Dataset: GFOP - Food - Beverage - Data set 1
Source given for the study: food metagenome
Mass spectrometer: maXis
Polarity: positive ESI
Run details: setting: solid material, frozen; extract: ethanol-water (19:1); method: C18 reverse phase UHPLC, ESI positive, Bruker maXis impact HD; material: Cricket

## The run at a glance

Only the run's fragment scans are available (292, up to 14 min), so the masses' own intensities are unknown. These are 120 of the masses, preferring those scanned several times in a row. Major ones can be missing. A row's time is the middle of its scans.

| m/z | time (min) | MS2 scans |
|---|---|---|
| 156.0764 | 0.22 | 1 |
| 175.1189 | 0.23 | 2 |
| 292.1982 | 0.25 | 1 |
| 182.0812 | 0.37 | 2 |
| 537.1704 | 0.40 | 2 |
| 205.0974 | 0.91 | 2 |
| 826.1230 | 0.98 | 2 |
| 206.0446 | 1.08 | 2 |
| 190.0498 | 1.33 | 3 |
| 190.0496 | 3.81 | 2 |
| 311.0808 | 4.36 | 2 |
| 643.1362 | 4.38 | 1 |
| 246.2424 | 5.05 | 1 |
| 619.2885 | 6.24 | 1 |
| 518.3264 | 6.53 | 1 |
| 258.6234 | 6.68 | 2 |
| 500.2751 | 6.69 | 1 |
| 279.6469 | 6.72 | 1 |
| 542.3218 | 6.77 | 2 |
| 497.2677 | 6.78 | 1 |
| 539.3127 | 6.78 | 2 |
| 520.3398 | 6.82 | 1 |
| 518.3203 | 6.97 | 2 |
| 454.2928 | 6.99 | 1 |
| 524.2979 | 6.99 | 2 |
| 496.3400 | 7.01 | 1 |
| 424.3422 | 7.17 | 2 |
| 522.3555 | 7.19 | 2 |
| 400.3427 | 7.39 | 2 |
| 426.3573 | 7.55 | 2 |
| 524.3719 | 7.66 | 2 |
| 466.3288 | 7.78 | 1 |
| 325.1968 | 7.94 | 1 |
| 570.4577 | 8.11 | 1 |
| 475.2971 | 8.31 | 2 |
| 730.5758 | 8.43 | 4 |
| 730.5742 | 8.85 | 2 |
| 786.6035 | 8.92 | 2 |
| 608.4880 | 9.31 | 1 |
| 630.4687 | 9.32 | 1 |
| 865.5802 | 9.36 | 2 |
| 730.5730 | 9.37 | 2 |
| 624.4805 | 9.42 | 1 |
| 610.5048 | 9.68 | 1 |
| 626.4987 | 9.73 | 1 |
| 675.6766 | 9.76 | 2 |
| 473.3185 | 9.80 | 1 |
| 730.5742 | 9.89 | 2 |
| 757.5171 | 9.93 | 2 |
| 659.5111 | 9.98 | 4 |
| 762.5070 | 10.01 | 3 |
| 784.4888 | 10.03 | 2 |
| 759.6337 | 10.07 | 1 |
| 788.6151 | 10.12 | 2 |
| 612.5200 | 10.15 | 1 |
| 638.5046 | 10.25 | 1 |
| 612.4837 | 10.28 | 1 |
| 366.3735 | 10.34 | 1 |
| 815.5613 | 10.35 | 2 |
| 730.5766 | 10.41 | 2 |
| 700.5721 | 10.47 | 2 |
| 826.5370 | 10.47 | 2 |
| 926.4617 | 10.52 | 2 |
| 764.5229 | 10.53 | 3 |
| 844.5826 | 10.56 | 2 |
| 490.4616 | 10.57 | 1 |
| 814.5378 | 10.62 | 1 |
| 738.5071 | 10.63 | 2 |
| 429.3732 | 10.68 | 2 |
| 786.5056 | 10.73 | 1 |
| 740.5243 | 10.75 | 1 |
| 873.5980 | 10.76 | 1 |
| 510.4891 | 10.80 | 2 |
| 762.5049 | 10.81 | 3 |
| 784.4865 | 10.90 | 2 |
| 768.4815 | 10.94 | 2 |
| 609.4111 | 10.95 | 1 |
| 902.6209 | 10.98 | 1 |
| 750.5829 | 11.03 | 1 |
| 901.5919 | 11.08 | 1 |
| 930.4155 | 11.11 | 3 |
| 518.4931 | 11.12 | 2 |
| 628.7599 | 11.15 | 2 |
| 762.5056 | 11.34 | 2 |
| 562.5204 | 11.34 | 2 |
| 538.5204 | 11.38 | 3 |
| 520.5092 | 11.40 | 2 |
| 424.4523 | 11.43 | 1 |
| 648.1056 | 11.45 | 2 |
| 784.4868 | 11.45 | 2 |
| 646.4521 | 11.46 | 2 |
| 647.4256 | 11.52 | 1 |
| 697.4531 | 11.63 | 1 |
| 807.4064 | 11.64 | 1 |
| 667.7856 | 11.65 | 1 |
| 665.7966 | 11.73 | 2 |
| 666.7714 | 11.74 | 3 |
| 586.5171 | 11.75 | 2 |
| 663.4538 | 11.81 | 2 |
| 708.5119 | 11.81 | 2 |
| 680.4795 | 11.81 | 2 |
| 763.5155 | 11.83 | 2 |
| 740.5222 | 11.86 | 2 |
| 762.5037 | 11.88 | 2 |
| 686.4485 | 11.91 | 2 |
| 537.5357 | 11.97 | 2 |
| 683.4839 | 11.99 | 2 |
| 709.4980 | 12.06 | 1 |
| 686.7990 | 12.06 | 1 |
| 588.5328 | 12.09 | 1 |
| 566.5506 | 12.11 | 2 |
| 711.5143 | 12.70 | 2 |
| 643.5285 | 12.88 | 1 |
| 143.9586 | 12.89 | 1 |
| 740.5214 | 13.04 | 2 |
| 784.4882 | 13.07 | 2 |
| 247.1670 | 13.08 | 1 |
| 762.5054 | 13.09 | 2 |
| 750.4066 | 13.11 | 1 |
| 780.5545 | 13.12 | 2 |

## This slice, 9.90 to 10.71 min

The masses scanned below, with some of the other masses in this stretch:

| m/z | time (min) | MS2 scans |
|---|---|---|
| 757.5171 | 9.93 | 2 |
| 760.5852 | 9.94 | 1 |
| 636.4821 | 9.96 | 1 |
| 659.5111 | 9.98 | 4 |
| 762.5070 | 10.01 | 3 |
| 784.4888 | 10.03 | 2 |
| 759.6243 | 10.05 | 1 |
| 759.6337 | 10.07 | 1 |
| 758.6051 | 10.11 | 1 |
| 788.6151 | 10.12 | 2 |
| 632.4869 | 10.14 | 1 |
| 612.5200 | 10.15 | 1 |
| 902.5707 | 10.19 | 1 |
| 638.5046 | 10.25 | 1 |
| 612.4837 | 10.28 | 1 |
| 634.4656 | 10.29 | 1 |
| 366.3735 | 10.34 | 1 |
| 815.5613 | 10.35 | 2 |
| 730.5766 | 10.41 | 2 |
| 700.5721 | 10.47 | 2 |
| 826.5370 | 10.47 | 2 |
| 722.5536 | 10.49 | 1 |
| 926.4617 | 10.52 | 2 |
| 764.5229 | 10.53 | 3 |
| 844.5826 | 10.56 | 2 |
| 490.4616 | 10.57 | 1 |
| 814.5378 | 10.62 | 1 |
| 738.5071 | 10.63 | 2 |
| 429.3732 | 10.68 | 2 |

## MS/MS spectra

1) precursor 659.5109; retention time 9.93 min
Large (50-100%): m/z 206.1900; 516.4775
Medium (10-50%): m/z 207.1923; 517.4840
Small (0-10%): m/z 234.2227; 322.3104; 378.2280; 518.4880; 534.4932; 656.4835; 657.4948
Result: Ion C36H72N2O6P+, likely [M+H]+ of C36H71N2O6P; structure open. Confidence 0.78.
Peak assignments:
  206.1900 = C14H24N+
  322.3104 = C21H40NO+
  516.4775 = C34H62NO2+

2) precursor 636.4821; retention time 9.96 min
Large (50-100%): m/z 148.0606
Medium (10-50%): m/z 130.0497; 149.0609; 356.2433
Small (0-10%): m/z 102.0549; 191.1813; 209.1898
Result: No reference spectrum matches. Formula: undetermined. By mass alone: 130.0497 C5H8NO3+, 102.0549 C4H8NO2+.

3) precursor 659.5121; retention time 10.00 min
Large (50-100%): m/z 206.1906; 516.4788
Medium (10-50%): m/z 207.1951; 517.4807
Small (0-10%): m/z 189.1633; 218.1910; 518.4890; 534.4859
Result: Ion C36H72N2O6P+, likely [M+H]+ of C36H71N2O6P; structure open. Confidence 0.78.
Peak assignments:
  189.1633 = C14H21+
  206.1906 = C14H24N+
  218.1910 = C15H24N+
  516.4788 = C34H62NO2+
  534.4859 = C34H64NO3+

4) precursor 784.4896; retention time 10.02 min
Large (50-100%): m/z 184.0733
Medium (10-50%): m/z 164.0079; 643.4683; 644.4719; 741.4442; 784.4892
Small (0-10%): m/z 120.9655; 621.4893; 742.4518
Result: Tentative composition C43H72NNaO8P+. Confidence 0.68.
Peak assignments:
  164.0079 = C2H8NNaO4P+
  621.4893 = C41H65O4+
  643.4683 = C41H64NaO4+
  741.4442 = C41H67NaO8P+
  784.4892 = C43H72NNaO8P+ (precursor)

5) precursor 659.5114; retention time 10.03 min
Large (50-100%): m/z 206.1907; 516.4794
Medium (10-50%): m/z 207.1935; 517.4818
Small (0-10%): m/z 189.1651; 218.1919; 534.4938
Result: Ion C36H72N2O6P+, likely [M+H]+ of C36H71N2O6P; structure open. Confidence 0.79.
Peak assignments:
  206.1907 = C14H24N+
  516.4794 = C34H62NO2+

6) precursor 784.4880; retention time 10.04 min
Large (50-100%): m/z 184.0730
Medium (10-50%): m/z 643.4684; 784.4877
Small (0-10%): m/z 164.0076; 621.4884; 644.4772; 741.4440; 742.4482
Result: Tentative composition C43H72NNaO8P+. Confidence 0.68. Class: Glycerophospholipids.
Peak assignments:
  164.0076 = C2H8NNaO4P+
  621.4884 = C41H65O4+
  643.4684 = C41H64NaO4+
  741.4440 = C41H67NaO8P+
  784.4877 = C43H72NNaO8P+ (precursor)

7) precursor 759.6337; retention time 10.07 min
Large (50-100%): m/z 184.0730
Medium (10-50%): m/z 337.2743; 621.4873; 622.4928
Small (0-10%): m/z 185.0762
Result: Lipid: SM 38:1;O2 (C43H87N2O6P, [M+H]+).
Peak assignments:
  184.0730 = C5H15NO4P+
  337.2743 = C21H37O3+

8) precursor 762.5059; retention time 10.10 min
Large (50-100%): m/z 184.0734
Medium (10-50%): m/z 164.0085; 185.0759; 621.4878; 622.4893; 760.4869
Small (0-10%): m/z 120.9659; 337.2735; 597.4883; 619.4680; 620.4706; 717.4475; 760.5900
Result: Ion formula C43H73NO8P+; adduct and structure open. Confidence 0.96.
Peak assignments:
  184.0734 = C5H15NO4P+
  337.2735 = C21H37O3+
  597.4883 = C39H65O4+
  619.4680 = C34H68O7P+
  621.4878 = C41H65O4+
  717.4475 = C41H66O8P+

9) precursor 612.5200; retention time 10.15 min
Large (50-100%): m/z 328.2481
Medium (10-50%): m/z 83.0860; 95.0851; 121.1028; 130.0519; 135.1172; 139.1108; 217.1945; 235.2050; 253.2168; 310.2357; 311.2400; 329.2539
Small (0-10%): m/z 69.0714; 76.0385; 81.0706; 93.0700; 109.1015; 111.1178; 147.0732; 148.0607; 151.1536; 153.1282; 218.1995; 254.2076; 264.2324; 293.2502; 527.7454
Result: Tentative composition C36H70NO6+. Confidence 0.56.
Peak assignments:
  81.0706 = C6H9+
  83.0860 = C6H11+
  93.0700 = C7H9+
  95.0851 = C7H11+
  109.1015 = C8H13+
  135.1172 = C10H15+
  139.1108 = C9H15O+
  153.1282 = C10H17O+
  217.1945 = C16H25+
  235.2050 = C16H27O+
  253.2168 = C16H29O2+
  264.2324 = C17H30NO+
  328.2481 = C18H34NO4+

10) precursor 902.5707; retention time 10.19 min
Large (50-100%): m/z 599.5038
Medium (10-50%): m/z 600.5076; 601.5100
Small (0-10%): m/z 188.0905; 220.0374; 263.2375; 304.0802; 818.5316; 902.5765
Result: Ion formula C47H85NO13P+; adduct and structure open. Confidence 0.98. Class: Glycerophospholipids.
Peak assignments:
  220.0374 = C7H11NO5P+
  263.2375 = C18H31O+
  599.5038 = C39H67O4+
  818.5316 = C46H77NO9P+
  902.5765 = C47H85NO13P+ (precursor)

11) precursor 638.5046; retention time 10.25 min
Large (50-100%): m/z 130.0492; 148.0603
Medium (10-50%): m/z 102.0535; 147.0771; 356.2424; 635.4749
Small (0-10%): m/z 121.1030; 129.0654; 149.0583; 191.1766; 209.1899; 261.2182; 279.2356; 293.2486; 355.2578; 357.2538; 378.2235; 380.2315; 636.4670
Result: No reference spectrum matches. Formula: undetermined. By mass alone: 130.0492 C5H8NO3+, 129.0654 C5H9N2O2+.

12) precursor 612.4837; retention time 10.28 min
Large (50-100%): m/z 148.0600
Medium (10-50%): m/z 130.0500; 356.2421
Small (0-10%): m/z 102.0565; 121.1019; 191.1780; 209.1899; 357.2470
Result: Ion formula C35H66NO7+; adduct and structure open. Confidence 0.92.
Peak assignments:
  121.1019 = C9H13+
  209.1899 = C14H25O+
  356.2421 = C19H34NO5+

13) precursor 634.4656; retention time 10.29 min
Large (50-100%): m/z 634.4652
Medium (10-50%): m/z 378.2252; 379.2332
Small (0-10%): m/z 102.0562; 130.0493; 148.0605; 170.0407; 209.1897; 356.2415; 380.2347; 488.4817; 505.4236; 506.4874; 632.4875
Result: Tentative composition C35H65NNaO7+. This ion alone may not settle the call. Confidence 0.90.
Peak assignments:
  130.0493 = C5H8NO3+
  148.0605 = C5H10NO4+
  209.1897 = C14H25O+
  378.2252 = C19H33NNaO5+
  634.4652 = C35H65NNaO7+ (precursor)

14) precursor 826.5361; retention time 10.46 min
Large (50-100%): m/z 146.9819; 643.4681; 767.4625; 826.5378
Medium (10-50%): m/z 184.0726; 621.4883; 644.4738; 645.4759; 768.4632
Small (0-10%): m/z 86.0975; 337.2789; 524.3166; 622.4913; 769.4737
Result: Ion C46H78NNaO8P+, likely [M+Na]+ of C46H78NO8P; structure open. Confidence 0.90. Class: Glycerophospholipids. A better scan would help confirm this.
Peak assignments:
  146.9819 = C2H5NaO4P+
  621.4883 = C41H65O4+
  767.4625 = C43H69NaO8P+
  826.5378 = C46H78NNaO8P+ (precursor)

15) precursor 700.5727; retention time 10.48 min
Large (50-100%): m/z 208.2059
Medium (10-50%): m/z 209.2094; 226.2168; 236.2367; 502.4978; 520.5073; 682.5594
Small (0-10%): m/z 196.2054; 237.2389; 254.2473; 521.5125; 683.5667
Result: Likely the lipid HexCer 34:1;O2 (C40H77NO8, [M+H]+). Confidence 0.86.
Peak assignments:
  196.2054 = C13H26N+
  208.2059 = C14H26N+
  226.2168 = C14H28NO+
  236.2367 = C16H30N+
  254.2473 = C16H32NO+
  502.4978 = C34H64NO+
  520.5073 = C34H66NO2+
  682.5594 = C40H76NO7+

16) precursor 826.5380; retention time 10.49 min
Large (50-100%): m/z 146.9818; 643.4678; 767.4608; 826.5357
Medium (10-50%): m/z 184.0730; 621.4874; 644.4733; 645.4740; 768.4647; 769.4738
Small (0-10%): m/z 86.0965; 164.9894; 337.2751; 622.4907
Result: Ion C46H78NNaO8P+, likely [M+Na]+ of C46H78NO8P; structure open. Confidence 0.96.
Peak assignments:
  86.0965 = C5H12N+
  146.9818 = C2H5NaO4P+
  767.4608 = C43H69NaO8P+
  826.5357 = C46H78NNaO8P+ (precursor)

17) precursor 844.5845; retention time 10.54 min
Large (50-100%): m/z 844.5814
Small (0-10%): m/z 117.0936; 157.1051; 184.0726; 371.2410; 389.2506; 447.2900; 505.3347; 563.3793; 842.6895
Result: Tentative composition C49H83NO8P+. A better scan would help confirm this.

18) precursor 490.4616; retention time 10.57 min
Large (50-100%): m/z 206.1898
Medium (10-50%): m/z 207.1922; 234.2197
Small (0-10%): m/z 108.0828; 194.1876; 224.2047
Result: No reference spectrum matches. Candidate ion formulas, none certain: C32H60NO2+ 0.53.

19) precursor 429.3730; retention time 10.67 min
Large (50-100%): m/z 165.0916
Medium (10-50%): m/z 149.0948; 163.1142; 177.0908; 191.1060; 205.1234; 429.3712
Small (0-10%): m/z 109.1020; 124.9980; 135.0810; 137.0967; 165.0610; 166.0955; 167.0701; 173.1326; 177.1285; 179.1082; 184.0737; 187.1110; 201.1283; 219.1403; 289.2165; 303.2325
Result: Ion formula C29H49O2+; adduct and structure open. A better scan would help confirm this. Confidence 0.96.
Peak assignments:
  109.1020 = C8H13+
  135.0810 = C9H11O+
  137.0967 = C9H13O+
  165.0916 = C10H13O2+
  173.1326 = C13H17+
  177.0908 = C11H13O2+
  187.1110 = C13H15O+
  191.1060 = C12H15O2+
  289.2165 = C19H29O2+
  303.2325 = C20H31O2+
  429.3712 = C29H49O2+ (precursor)

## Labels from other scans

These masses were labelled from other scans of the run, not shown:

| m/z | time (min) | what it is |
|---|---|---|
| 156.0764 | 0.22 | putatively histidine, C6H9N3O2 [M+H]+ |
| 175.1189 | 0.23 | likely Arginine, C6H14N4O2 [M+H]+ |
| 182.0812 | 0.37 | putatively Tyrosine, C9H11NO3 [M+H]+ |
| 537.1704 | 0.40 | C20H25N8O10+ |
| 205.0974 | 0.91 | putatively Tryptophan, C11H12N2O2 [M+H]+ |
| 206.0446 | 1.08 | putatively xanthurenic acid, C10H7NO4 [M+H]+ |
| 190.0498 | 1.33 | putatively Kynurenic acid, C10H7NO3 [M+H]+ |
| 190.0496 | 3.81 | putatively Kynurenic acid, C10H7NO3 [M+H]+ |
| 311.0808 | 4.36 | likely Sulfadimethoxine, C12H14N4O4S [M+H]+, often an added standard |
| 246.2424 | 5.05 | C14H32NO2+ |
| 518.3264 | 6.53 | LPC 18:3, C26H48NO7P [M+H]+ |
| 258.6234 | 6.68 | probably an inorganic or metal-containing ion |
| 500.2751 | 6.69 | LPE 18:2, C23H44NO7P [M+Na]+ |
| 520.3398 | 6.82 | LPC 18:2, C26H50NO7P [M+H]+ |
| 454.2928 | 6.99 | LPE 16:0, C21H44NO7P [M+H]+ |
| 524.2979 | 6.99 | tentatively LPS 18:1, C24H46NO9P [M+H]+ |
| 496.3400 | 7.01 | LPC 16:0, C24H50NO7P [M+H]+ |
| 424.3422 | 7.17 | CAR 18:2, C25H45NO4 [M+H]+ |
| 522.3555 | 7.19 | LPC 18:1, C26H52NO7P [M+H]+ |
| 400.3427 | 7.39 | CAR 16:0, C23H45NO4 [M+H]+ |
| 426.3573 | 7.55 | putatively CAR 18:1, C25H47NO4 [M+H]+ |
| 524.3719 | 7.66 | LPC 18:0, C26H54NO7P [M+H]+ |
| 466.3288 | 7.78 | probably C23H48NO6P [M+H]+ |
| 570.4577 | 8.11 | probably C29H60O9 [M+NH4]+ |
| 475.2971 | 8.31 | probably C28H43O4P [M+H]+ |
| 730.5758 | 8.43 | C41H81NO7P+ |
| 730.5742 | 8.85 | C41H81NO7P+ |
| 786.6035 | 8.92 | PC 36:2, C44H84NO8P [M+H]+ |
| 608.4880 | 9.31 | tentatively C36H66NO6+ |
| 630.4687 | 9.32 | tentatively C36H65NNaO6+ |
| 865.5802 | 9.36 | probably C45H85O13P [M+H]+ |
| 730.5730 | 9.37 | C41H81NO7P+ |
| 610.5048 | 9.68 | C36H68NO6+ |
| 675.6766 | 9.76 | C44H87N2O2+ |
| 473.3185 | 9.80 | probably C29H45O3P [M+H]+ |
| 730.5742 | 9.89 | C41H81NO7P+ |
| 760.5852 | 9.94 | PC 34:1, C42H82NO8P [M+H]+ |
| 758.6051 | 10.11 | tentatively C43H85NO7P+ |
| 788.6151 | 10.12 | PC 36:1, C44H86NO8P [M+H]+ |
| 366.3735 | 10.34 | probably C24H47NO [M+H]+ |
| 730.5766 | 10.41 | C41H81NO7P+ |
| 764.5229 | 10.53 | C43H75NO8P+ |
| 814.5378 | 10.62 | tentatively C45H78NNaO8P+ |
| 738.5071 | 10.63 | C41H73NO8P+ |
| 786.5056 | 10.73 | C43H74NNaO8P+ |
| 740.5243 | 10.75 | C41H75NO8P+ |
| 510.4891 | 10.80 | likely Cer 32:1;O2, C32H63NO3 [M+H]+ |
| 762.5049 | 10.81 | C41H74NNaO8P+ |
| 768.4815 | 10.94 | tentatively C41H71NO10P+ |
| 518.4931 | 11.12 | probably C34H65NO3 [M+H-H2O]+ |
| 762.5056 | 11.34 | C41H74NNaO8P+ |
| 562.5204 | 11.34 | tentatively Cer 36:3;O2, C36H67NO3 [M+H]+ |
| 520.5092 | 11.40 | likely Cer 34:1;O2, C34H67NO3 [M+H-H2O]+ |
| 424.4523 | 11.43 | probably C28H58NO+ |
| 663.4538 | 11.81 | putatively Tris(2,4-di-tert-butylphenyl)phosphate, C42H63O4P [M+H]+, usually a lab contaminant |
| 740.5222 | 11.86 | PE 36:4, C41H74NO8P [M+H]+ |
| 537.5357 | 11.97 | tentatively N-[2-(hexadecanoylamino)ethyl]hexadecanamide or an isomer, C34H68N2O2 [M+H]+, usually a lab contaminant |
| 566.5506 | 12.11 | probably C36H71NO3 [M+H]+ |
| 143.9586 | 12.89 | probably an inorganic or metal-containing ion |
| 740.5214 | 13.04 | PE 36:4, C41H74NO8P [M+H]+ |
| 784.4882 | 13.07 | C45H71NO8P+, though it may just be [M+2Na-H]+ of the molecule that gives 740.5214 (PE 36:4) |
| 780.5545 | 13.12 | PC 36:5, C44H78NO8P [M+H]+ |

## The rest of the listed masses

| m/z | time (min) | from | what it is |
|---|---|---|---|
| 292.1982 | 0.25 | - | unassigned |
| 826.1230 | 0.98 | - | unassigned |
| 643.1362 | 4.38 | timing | probably [2M+Na]+ of the molecule that gives 311.0808 (likely Sulfadimethoxine), often an added standard |
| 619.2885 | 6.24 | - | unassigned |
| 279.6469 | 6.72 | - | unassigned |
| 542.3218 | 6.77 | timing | probably [M+Na]+ of the molecule that gives 520.3398 (LPC 18:2) |
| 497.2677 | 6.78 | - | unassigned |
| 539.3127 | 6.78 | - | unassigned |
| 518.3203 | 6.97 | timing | probably [M+Na]+ of the molecule that gives 496.3400 (LPC 16:0) |
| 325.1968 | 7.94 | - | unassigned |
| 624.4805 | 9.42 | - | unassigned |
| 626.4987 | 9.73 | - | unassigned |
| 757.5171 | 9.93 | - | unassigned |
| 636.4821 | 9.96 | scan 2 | unassigned |
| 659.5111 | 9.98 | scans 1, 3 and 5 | probably C36H71N2O6P [M+H]+ |
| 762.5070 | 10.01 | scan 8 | C43H73NO8P+ |
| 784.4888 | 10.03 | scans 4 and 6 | tentatively C43H72NNaO8P+ |
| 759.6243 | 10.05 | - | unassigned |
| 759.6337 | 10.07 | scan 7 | SM 38:1;O2, C43H87N2O6P [M+H]+ |
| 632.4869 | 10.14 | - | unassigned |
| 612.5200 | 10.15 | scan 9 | tentatively C36H70NO6+ |
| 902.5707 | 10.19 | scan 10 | C47H85NO13P+ |
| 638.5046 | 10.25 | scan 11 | unassigned |
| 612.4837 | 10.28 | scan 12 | C35H66NO7+ |
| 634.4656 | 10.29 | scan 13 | tentatively C35H65NNaO7+ |
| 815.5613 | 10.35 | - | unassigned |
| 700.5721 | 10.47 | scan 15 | likely HexCer 34:1;O2, C40H77NO8 [M+H]+ |
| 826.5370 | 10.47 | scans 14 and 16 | probably C46H78NO8P [M+Na]+ |
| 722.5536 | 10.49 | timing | probably [M+Na]+ of the molecule that gives 700.5721 (likely HexCer 34:1;O2) |
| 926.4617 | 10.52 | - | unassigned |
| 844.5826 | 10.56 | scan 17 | tentatively C49H83NO8P+ |
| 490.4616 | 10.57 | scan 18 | unassigned |
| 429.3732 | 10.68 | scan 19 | probably C29H49O2+ |
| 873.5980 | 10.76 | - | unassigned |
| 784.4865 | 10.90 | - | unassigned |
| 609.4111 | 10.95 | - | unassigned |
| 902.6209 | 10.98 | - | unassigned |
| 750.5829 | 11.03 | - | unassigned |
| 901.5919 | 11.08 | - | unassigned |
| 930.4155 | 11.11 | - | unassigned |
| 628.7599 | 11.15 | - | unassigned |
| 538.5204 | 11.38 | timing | probably [M+H]+ of the molecule that gives 520.5092 (likely Cer 34:1;O2) |
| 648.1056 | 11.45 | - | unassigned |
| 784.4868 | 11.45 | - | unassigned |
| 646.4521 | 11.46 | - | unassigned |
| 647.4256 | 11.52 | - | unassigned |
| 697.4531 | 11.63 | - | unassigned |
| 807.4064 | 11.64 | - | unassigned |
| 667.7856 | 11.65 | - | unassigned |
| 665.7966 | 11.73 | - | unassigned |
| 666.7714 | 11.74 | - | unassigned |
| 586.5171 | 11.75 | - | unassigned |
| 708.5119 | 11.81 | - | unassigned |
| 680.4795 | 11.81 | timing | probably [M+NH4]+ of the molecule that gives 663.4538 (putatively Tris(2,4-di-tert-butylphenyl)phosphate), usually a lab contaminant |
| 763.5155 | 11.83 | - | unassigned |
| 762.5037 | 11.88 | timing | probably [M+Na]+ of the molecule that gives 740.5222 (PE 36:4) |
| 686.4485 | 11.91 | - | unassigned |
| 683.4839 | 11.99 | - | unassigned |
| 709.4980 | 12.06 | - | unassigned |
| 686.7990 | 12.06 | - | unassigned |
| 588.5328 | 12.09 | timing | probably [M+Na]+ of the molecule that gives 566.5506 (C36H71NO3) |
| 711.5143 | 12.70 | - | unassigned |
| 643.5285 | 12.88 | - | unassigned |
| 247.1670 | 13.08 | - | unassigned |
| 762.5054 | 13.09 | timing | probably [M+Na]+ of the molecule that gives 740.5214 (PE 36:4) |
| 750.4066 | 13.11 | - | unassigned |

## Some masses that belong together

- At 4.36 min, 2 masses probably come from one molecule, likely Sulfadimethoxine (C12H14N4O4S), often an added standard: 311.0808 [M+H]+ and 643.1362 [2M+Na]+.
- At 6.82 min, 2 masses probably come from one molecule, LPC 18:2 (C26H50NO7P): 520.3398 [M+H]+ and 542.3218 [M+Na]+.
- At 7.01 min, 2 masses probably come from one molecule, LPC 16:0 (C24H50NO7P): 496.3400 [M+H]+ and 518.3203 [M+Na]+.
- At 10.47 min, 2 masses probably come from one molecule, likely HexCer 34:1;O2 (C40H77NO8): 700.5721 [M+H]+ and 722.5536 [M+Na]+.
- At 11.40 min, 2 masses probably come from one molecule, likely Cer 34:1;O2 (C34H67NO3): 520.5092 [M+H-H2O]+ and 538.5204 [M+H]+.
- At 11.81 min, 2 masses probably come from one molecule, putatively Tris(2,4-di-tert-butylphenyl)phosphate (C42H63O4P), usually a lab contaminant: 663.4538 [M+H]+ and 680.4795 [M+NH4]+.
- At 11.86 min, 2 masses probably come from one molecule, PE 36:4 (C41H74NO8P): 740.5222 [M+H]+ and 762.5037 [M+Na]+.
- At 12.11 min, 2 masses probably come from one molecule, C36H71NO3: 566.5506 [M+H]+ and 588.5328 [M+Na]+.
- At 13.04 min, 2 masses probably come from one molecule, PE 36:4 (C41H74NO8P): 740.5214 [M+H]+ and 762.5054 [M+Na]+.